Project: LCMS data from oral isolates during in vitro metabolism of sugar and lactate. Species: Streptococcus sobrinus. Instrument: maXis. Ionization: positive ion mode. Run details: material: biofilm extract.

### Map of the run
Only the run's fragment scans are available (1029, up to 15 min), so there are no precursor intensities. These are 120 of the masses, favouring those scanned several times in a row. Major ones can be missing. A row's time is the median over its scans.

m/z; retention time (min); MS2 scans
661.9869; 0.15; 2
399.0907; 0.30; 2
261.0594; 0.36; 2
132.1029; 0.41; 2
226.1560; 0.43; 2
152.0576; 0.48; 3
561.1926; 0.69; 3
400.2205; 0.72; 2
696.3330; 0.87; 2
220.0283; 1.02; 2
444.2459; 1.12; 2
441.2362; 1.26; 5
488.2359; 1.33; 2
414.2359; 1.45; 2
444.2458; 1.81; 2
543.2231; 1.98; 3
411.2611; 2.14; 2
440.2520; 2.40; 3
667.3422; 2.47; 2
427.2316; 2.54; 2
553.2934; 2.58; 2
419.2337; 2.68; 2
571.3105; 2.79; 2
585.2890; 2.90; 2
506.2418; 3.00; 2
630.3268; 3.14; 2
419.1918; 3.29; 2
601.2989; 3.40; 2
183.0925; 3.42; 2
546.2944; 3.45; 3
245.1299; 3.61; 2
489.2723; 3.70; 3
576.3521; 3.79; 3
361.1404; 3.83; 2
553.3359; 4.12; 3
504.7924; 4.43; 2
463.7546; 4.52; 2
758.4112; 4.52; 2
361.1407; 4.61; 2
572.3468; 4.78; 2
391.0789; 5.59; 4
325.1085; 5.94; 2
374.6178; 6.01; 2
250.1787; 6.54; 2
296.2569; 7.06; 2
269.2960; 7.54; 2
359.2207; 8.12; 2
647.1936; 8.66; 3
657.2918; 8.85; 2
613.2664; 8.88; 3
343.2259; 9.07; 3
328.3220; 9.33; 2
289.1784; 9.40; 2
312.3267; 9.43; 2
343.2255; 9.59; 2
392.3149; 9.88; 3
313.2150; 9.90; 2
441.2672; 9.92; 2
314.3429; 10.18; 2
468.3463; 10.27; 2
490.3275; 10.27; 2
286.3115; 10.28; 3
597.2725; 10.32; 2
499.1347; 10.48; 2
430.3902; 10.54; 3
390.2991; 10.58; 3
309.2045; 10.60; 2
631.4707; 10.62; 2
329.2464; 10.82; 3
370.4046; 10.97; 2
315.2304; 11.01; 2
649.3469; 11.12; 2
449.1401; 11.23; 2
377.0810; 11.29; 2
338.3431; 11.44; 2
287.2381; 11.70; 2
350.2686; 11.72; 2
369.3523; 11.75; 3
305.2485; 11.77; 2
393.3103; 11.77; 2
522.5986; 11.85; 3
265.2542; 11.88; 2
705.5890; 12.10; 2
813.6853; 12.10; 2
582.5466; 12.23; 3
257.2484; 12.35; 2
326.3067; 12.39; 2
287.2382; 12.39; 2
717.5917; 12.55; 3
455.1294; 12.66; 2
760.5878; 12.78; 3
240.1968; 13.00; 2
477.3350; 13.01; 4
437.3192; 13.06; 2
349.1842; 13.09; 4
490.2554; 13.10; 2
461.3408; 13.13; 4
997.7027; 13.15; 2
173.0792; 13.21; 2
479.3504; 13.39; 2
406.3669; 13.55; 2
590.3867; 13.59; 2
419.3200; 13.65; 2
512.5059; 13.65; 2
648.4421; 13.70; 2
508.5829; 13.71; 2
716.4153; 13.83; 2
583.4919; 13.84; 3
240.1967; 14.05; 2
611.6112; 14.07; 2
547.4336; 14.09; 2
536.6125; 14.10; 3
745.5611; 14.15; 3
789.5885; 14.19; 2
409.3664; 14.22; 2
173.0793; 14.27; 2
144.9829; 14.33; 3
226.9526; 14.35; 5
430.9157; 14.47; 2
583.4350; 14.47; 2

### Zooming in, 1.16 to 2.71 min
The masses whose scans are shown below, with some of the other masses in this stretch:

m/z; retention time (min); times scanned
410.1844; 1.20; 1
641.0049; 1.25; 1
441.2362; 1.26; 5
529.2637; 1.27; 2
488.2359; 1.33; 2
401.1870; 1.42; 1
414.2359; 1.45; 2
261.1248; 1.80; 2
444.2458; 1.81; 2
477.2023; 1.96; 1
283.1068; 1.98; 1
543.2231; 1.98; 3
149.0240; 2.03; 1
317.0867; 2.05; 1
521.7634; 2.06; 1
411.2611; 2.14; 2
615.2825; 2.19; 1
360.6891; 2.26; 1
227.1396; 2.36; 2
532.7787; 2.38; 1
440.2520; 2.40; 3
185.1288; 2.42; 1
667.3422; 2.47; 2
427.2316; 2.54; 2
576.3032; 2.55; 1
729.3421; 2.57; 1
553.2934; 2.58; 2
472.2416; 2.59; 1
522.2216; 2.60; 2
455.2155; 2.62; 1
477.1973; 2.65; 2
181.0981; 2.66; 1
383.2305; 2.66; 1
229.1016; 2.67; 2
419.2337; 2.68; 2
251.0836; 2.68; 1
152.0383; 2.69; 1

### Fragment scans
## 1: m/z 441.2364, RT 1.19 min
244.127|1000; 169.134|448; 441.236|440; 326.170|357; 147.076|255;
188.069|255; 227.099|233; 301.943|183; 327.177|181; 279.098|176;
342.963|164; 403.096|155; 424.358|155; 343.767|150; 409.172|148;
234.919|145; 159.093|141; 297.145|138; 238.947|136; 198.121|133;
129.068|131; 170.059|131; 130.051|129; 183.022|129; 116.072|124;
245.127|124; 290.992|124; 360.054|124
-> Ion C20H33N4O7+, likely [M+H]+ of C20H32N4O7; structure open. This scan alone may not settle the call. (p = 0.92).
Fragment ions:
- 129.068 C10H9+
- 130.051 C5H8NO3+
- 147.076 C5H11N2O3+
- 169.134 C9H17N2O+
- 170.059 C11H8NO+
- 188.069 C11H10NO2+
- 198.121 C9H16N3O2+
- 227.099 C5H15N4O6+
- 244.127 C10H18N3O4+ (C10H15NO3 lost)
- 326.170 C15H24N3O5+ (C5H9NO2 lost)
- 441.236 C20H33N4O7+ precursor
Ranked candidates for C20H32N4O7 [M+H]+:
- CC(C)C(NC(=O)C1CCCN1)C(=O)NC(CCC(=O)O)C(=O)N1CCCC1C(=O)O (in silico) 0.20
- not listed 0.80

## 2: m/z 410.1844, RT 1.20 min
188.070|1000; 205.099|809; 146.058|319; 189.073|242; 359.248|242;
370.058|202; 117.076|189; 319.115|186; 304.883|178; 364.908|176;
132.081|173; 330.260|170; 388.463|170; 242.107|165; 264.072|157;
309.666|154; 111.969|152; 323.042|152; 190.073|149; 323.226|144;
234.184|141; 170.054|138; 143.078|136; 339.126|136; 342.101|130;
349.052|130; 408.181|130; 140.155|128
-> Not annotated.

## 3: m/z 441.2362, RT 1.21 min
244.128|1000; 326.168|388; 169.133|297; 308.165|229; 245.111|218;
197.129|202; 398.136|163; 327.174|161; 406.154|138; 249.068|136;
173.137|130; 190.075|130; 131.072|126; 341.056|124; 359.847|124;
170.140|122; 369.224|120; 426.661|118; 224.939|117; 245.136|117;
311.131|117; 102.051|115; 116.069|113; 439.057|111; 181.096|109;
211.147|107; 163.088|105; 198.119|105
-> Ion C20H33N4O7+, likely [M+H]+ of C20H32N4O7; structure open. (p = 0.93). Likely class: Polypeptides. This scan alone may not settle the call.
Fragment ions:
- 131.072 C6H11O3+
- 169.133 C9H17N2O+
- 181.096 C9H13N2O2+
- 197.129 C10H17N2O2+
- 211.147 C16H19+
- 244.128 C10H18N3O4+ (C10H15NO3 lost)
- 245.136 C12H21O5+ (C8H12N4O2 lost)
- 249.068 C8H13N2O7+ (C12H20N2 lost)
- 311.131 C13H19N4O5+ (C7H14O2 lost)
- 326.168 C15H24N3O5+ (C5H9NO2 lost)
Ranked candidates for C20H32N4O7 [M+H]+:
- CC(C)C(NC(=O)C1CCCN1)C(=O)NC(CCC(=O)O)C(=O)N1CCCC1C(=O)O (in silico) 0.20
- not listed 0.80

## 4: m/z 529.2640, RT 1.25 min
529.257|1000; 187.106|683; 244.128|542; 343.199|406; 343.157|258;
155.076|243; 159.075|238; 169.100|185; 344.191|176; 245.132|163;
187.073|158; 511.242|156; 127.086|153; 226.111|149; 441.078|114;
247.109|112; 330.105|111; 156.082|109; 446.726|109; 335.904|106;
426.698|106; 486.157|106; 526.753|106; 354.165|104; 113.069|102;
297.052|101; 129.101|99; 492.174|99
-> Ion formula probably C26H37N6O4S+. Another ion of the same compound would help confirm this. (p = 0.57).
Fragment ions:
- 127.086 C6H11N2O+
- 129.101 C6H13N2O+
- 169.100 C13H13+
- 187.106 C8H15N2O3+
- 244.128 C10H18N3O4+
- 330.105 C15H16N5O2S+ (C11H21NO2 lost)
- 343.199 C20H27N2O3+ (C6H10N4OS lost)
- 354.165 C20H24N3OS+ (C6H13N3O3 lost)
- 511.242 C26H35N6O3S+ (H2O lost)
- 529.257 C26H37N6O4S+ precursor

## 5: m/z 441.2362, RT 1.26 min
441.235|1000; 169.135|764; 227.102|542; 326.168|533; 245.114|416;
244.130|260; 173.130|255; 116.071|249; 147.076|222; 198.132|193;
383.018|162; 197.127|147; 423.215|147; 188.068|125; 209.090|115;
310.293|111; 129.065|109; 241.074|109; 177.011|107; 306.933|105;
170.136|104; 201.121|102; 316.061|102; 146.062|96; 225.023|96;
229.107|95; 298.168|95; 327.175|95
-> Ion C20H33N4O7+, likely [M+H]+ of C20H32N4O7; structure open. This scan alone may not settle the call. (p = 0.93).
Fragment ions:
- 116.071 C5H10NO2+
- 129.065 C5H9N2O2+
- 146.062 C9H8NO+
- 147.076 C5H11N2O3+
- 169.135 C9H17N2O+
- 197.127 C10H17N2O2+
- 201.121 C9H17N2O3+
- 225.023 C7H5N4O5+
- 227.102 C10H15N2O4+
- 326.168 C15H24N3O5+ (C5H9NO2 lost)
- 441.235 C20H33N4O7+ precursor
Ranked candidates for C20H32N4O7 [M+H]+:
- CC(C)C(NC(=O)C1CCCN1)C(=O)NC(CCC(=O)O)C(=O)N1CCCC1C(=O)O (in silico) 0.20
- not listed 0.80

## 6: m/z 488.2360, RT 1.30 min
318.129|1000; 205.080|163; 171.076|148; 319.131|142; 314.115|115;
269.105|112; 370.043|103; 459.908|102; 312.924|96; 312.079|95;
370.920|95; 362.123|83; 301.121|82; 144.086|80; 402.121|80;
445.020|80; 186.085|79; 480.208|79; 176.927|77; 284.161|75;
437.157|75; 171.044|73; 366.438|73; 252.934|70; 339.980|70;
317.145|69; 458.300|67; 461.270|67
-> Likely Cc1ncsc1-c1ccc(CNC(=O)C2CC(O)CN2C(=O)C(NC(=O)CN)C(C)(C)C)cc1 or a close isomer (C24H33N5O4S, [M+H]+). (p = 0.71).
Fragment ions:
- 171.076 C7H11N2O3+
- 186.085 C7H12N3O3+
- 205.080 C11H13N2S+
- 312.079 C16H14N3O2S+ (C8H20N2O2 lost)
- 317.145 C16H21N4OS+ (C8H13NO3 lost)
- 362.123 C22H20NO2S+
- 402.121 C18H20N5O4S+ (C6H14 lost)

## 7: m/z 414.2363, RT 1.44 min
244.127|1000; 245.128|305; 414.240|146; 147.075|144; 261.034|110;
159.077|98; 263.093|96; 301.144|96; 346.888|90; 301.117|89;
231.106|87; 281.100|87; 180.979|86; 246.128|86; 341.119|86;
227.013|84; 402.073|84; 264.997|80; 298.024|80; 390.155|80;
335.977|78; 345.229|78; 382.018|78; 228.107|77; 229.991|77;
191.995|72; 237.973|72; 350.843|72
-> Ion C18H32N5O6+, likely [M+H]+ of C18H31N5O6; structure open. This scan alone may not settle the call. (p = 0.91).
Fragment ions:
- 159.077 C6H11N2O3+
- 228.107 C8H14N5O3+ (C10H18O3 lost)
- 231.106 C8H15N4O4+ (C10H17NO2 lost)
- 281.100 C14H17O6+ (C4H15N5 lost)
- 301.117 C11H17N4O6+ (C7H15N lost)
Ranked candidates for C18H31N5O6 [M+H]+:
- CCC(C)C(NC(=O)CN)C(=O)N1CCCC1C(=O)NC(CCC(N)=O)C(=O)O (in silico) 0.10
- CC(C)CC(NC(=O)CN)C(=O)N1CCCC1C(=O)NC(CCC(N)=O)C(=O)O (in silico) 0.04
- not listed 0.86

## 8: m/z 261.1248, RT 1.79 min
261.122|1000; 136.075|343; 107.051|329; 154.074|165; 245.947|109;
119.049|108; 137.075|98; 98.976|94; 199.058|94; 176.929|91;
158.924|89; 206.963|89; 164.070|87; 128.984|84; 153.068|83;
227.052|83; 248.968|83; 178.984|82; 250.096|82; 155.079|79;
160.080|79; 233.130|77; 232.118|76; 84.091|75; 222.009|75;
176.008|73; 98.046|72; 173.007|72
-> [M+H]+ of C14H16N2O3; a weak lead is cyclo(tyrosyl-prolyl), O=C1NC(Cc2ccc(O)cc2)C(=O)N2CCCC12 or something close to it.

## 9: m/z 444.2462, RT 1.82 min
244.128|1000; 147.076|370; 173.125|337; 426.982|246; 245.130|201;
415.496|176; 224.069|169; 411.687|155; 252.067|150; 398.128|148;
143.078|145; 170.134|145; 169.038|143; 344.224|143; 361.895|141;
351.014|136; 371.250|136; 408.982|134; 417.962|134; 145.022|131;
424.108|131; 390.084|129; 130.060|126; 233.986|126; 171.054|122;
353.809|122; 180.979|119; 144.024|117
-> Ion formula probably C19H34N5O7+. This scan alone may not settle the call.

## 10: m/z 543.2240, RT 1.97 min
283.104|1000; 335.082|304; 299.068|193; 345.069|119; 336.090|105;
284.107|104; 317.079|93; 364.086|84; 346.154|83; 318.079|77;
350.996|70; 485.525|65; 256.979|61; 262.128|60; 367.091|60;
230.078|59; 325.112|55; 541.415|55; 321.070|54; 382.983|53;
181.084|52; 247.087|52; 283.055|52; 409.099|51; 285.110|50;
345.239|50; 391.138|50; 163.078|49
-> Ion formula C28H32N4NaO6+; adduct and structure open. This scan alone may not settle the call. (p = 0.96).
Fragment ions:
- 318.079 C19H12NO4+
- 321.070 C17H14NaO5+
- 345.069 C19H14NaO5+ (C9H18N4O lost)
- 409.099 C24H18NaO5+ (C4H14N4O lost)

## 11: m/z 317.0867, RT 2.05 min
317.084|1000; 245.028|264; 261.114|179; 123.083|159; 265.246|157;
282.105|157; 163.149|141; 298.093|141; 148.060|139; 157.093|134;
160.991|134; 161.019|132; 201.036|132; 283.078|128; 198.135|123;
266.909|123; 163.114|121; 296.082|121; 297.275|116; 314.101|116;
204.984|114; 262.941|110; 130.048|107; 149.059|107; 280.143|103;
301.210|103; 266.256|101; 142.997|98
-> By mass alone: 142.997 C5H3O5+.

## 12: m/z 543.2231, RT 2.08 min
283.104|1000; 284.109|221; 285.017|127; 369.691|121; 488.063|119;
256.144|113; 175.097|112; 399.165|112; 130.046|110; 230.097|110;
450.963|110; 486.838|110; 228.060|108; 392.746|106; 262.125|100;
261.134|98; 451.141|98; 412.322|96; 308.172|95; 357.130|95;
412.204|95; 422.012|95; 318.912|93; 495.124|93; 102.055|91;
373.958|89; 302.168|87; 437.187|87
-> Ion formula C28H32N4NaO6+; adduct and structure open. This scan alone may not settle the call. (p = 0.96).
Fragment ions:
- 102.055 C4H8NO2+
- 230.097 C17H12N+
- 437.187 C26H26N2NaO3+ (C2H6N2O3 lost)

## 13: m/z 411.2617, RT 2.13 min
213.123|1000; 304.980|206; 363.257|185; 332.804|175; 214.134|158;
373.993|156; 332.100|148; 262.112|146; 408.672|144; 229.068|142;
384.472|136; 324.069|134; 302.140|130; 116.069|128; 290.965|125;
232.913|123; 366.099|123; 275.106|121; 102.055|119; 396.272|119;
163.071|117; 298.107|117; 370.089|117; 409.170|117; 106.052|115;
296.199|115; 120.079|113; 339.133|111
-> Precursor loses CH4S to 363.257. By mass alone: 116.069 C5H10NO2+, 102.055 C4H8NO2+.

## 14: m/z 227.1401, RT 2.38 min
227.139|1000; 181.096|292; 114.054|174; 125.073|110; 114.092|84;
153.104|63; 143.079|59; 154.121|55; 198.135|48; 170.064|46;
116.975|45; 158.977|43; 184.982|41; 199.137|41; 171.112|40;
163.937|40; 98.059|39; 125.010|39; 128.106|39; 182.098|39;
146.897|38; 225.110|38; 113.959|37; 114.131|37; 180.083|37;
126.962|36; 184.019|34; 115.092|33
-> Ion C11H19N2O3+, likely [M+H]+ of C11H18N2O3; structure open. This scan alone may not settle the call. (p = 0.92).
Fragment ions:
- 98.059 C5H8NO+ (C6H11NO2 lost)
- 114.054 C5H8NO2+ (C6H11NO lost)
- 114.092 C6H12NO+ (C5H7NO2 lost)
- 125.073 C6H9N2O+ (C5H10O2 lost)
- 128.106 C7H14NO+ (C4H5NO2 lost)
- 143.079 C6H11N2O2+ (C5H8O lost)
- 154.121 C9H16NO+ (C2H3NO2 lost)
- 171.112 C8H15N2O2+ (C3H4O lost)
- 181.096 C9H13N2O2+ (C2H6O lost)
- 227.139 C11H19N2O3+ precursor

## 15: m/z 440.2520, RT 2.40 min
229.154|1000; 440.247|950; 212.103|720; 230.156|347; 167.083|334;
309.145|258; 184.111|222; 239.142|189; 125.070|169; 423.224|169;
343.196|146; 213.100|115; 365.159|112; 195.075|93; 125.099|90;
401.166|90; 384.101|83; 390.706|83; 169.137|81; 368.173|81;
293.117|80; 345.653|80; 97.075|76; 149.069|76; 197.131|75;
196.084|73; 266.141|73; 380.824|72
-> Ion C20H34N5O6+, likely [M+H]+ of C20H33N5O6; structure open. This scan alone may not settle the call. (p = 0.91).
Fragment ions:
- 97.075 C5H9N2+
- 125.070 C6H9N2O+
- 167.083 C8H11N2O2+
- 184.111 C13H14N+
- 195.075 C9H11N2O3+
- 197.131 C15H17+
- 212.103 C9H14N3O3+
- 229.154 C11H21N2O3+
- 239.142 C17H19O+
- 309.145 C15H21N2O5+ (C5H13N3O lost)
- 343.196 C15H27N4O5+ (C5H7NO lost)
- 423.224 C20H31N4O6+ (NH3 lost)
- 440.247 C20H34N5O6+ precursor

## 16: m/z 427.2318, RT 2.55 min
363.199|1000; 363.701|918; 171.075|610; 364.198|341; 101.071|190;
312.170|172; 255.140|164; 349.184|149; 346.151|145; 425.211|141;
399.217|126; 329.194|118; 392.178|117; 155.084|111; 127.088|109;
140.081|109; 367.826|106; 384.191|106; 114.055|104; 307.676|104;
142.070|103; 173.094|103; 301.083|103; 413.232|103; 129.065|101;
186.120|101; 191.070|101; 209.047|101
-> Precursor loses C6H6 to 349.184. By mass alone: 101.071 C4H9N2O+.

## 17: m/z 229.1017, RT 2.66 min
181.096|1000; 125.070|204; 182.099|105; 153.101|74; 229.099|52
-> [M+H]+ of C10H16N2O2S; a weak lead is cyclo(methionylpropyl), CSCCC1NC(=O)C2CCCN2C1=O or something close to it. (p = 0.59).
Fragment ions:
- 125.070 C6H9N2O+ (C4H8OS lost)
- 153.101 C8H13N2O+ (C2H4OS lost)
- 181.096 C9H13N2O2+ (CH4S lost)
- 229.099 C10H17N2O2S+ precursor

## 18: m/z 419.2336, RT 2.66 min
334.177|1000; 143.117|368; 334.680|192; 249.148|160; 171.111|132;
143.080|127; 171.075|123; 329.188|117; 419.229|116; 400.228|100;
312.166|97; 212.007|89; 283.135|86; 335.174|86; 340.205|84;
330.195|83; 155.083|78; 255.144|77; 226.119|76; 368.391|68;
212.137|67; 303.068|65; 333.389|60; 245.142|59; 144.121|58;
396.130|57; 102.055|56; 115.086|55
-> By mass alone: 115.086 C5H11N2O+, 102.055 C4H8NO2+.

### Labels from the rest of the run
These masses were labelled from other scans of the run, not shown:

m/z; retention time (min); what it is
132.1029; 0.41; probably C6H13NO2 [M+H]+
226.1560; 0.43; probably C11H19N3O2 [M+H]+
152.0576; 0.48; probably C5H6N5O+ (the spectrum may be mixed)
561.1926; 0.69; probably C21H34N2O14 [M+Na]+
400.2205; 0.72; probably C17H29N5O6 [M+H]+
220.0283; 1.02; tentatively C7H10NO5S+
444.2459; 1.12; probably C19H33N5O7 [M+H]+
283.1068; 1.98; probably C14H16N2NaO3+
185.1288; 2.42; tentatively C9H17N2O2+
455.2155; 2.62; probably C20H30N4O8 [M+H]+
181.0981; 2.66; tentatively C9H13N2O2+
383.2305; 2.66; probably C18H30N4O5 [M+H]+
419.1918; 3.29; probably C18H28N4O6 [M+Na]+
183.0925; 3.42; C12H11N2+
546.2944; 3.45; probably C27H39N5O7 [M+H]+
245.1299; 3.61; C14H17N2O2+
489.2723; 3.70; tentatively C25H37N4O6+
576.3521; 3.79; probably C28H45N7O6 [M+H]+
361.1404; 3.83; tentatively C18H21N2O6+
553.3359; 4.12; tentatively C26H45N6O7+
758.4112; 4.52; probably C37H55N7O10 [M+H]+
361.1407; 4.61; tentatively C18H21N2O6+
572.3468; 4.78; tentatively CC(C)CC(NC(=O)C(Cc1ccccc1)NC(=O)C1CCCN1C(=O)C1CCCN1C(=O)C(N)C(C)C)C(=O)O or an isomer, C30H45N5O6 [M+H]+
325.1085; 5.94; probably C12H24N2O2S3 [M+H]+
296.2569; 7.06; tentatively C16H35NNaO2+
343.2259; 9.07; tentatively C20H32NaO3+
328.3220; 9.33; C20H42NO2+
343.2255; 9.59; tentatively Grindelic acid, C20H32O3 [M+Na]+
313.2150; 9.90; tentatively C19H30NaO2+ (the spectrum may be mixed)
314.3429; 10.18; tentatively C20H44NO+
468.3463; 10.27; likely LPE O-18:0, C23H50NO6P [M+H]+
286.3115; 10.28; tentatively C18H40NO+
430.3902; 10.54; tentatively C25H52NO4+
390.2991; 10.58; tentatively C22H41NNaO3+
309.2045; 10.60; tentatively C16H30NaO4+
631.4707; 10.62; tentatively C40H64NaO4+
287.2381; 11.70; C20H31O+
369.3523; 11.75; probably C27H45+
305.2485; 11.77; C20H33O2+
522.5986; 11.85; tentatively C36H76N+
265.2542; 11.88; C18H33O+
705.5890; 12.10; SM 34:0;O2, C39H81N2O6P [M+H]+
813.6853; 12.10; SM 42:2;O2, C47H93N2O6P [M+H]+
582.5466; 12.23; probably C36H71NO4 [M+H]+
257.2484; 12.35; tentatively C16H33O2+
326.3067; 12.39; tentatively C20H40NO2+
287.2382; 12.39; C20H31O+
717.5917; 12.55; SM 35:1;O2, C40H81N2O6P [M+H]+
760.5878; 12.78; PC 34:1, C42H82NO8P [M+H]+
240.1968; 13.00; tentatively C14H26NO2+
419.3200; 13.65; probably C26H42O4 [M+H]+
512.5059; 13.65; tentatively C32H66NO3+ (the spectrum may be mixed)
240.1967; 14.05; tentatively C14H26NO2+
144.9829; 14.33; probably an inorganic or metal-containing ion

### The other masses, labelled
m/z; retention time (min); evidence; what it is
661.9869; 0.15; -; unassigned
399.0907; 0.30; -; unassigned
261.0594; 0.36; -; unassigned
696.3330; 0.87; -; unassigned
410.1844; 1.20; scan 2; unassigned
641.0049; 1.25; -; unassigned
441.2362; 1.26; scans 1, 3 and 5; probably C20H32N4O7 [M+H]+
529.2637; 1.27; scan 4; tentatively C26H37N6O4S+
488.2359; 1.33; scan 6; likely Cc1ncsc1-c1ccc(CNC(=O)C2CC(O)CN2C(=O)C(NC(=O)CN)C(C)(C)C)cc1 or an isomer, C24H33N5O4S [M+H]+
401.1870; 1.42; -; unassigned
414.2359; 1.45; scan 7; probably C18H31N5O6 [M+H]+
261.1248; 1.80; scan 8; tentatively cyclo(tyrosyl-prolyl) or an isomer, C14H16N2O3 [M+H]+
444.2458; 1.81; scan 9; tentatively C19H34N5O7+
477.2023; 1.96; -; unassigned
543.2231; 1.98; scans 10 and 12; probably C28H32N4NaO6+
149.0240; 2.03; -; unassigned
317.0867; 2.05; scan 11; unassigned
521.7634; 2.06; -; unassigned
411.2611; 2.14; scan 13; unassigned
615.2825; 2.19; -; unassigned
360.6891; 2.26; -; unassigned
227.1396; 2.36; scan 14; probably C11H18N2O3 [M+H]+
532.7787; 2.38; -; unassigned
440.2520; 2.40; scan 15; probably C20H33N5O6 [M+H]+
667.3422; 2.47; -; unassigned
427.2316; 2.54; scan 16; unassigned
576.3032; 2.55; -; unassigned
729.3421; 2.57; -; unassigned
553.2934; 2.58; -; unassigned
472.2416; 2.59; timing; probably [M+NH4]+ of the molecule that gives 455.2155 (C20H30N4O8)
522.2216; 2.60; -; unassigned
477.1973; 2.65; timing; probably [M+Na]+ of the molecule that gives 455.2155 (C20H30N4O8)
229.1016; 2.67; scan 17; tentatively cyclo(methionylpropyl) or an isomer, C10H16N2O2S [M+H]+
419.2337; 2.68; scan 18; unassigned
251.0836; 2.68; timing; probably [M+Na]+ of the molecule that gives 229.1016 (tentatively cyclo(methionylpropyl) or an isomer)
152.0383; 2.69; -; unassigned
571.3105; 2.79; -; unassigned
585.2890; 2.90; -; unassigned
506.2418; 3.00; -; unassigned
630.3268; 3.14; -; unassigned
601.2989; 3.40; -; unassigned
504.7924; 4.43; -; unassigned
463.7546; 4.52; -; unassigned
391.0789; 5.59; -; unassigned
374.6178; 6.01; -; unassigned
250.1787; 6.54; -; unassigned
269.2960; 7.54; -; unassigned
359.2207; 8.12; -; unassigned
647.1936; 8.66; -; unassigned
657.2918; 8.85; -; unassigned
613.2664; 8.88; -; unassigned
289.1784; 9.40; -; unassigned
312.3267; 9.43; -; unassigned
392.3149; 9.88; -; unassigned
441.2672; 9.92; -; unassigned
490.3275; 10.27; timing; probably [M+Na]+ of the molecule that gives 468.3463 (likely LPE O-18:0)
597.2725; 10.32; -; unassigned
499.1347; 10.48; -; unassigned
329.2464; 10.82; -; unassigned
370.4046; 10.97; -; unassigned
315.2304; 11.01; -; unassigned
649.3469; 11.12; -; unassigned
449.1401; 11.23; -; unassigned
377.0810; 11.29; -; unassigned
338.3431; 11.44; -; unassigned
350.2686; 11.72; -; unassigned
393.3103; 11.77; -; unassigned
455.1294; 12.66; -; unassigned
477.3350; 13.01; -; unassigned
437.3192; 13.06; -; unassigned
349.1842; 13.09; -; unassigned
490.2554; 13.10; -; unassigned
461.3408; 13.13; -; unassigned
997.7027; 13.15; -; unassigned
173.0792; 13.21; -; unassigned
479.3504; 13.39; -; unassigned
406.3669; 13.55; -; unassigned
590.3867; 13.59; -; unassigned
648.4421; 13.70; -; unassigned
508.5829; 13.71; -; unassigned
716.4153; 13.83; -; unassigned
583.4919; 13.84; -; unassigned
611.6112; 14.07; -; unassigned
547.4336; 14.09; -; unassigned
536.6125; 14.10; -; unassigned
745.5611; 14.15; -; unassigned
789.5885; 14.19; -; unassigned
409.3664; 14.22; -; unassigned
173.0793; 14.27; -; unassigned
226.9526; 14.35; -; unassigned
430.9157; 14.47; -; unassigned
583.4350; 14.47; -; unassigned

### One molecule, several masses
- At 2.62 min, 3 masses probably come from one molecule, C20H30N4O8: 455.2155 [M+H]+, 477.1973 [M+Na]+ and 472.2416 [M+NH4]+.
- At 2.67 min, 2 masses probably come from one molecule, tentatively cyclo(methionylpropyl) or an isomer (C10H16N2O2S): 229.1016 [M+H]+ and 251.0836 [M+Na]+.
- At 10.27 min, 2 masses probably come from one molecule, likely LPE O-18:0 (C23H50NO6P): 468.3463 [M+H]+ and 490.3275 [M+Na]+.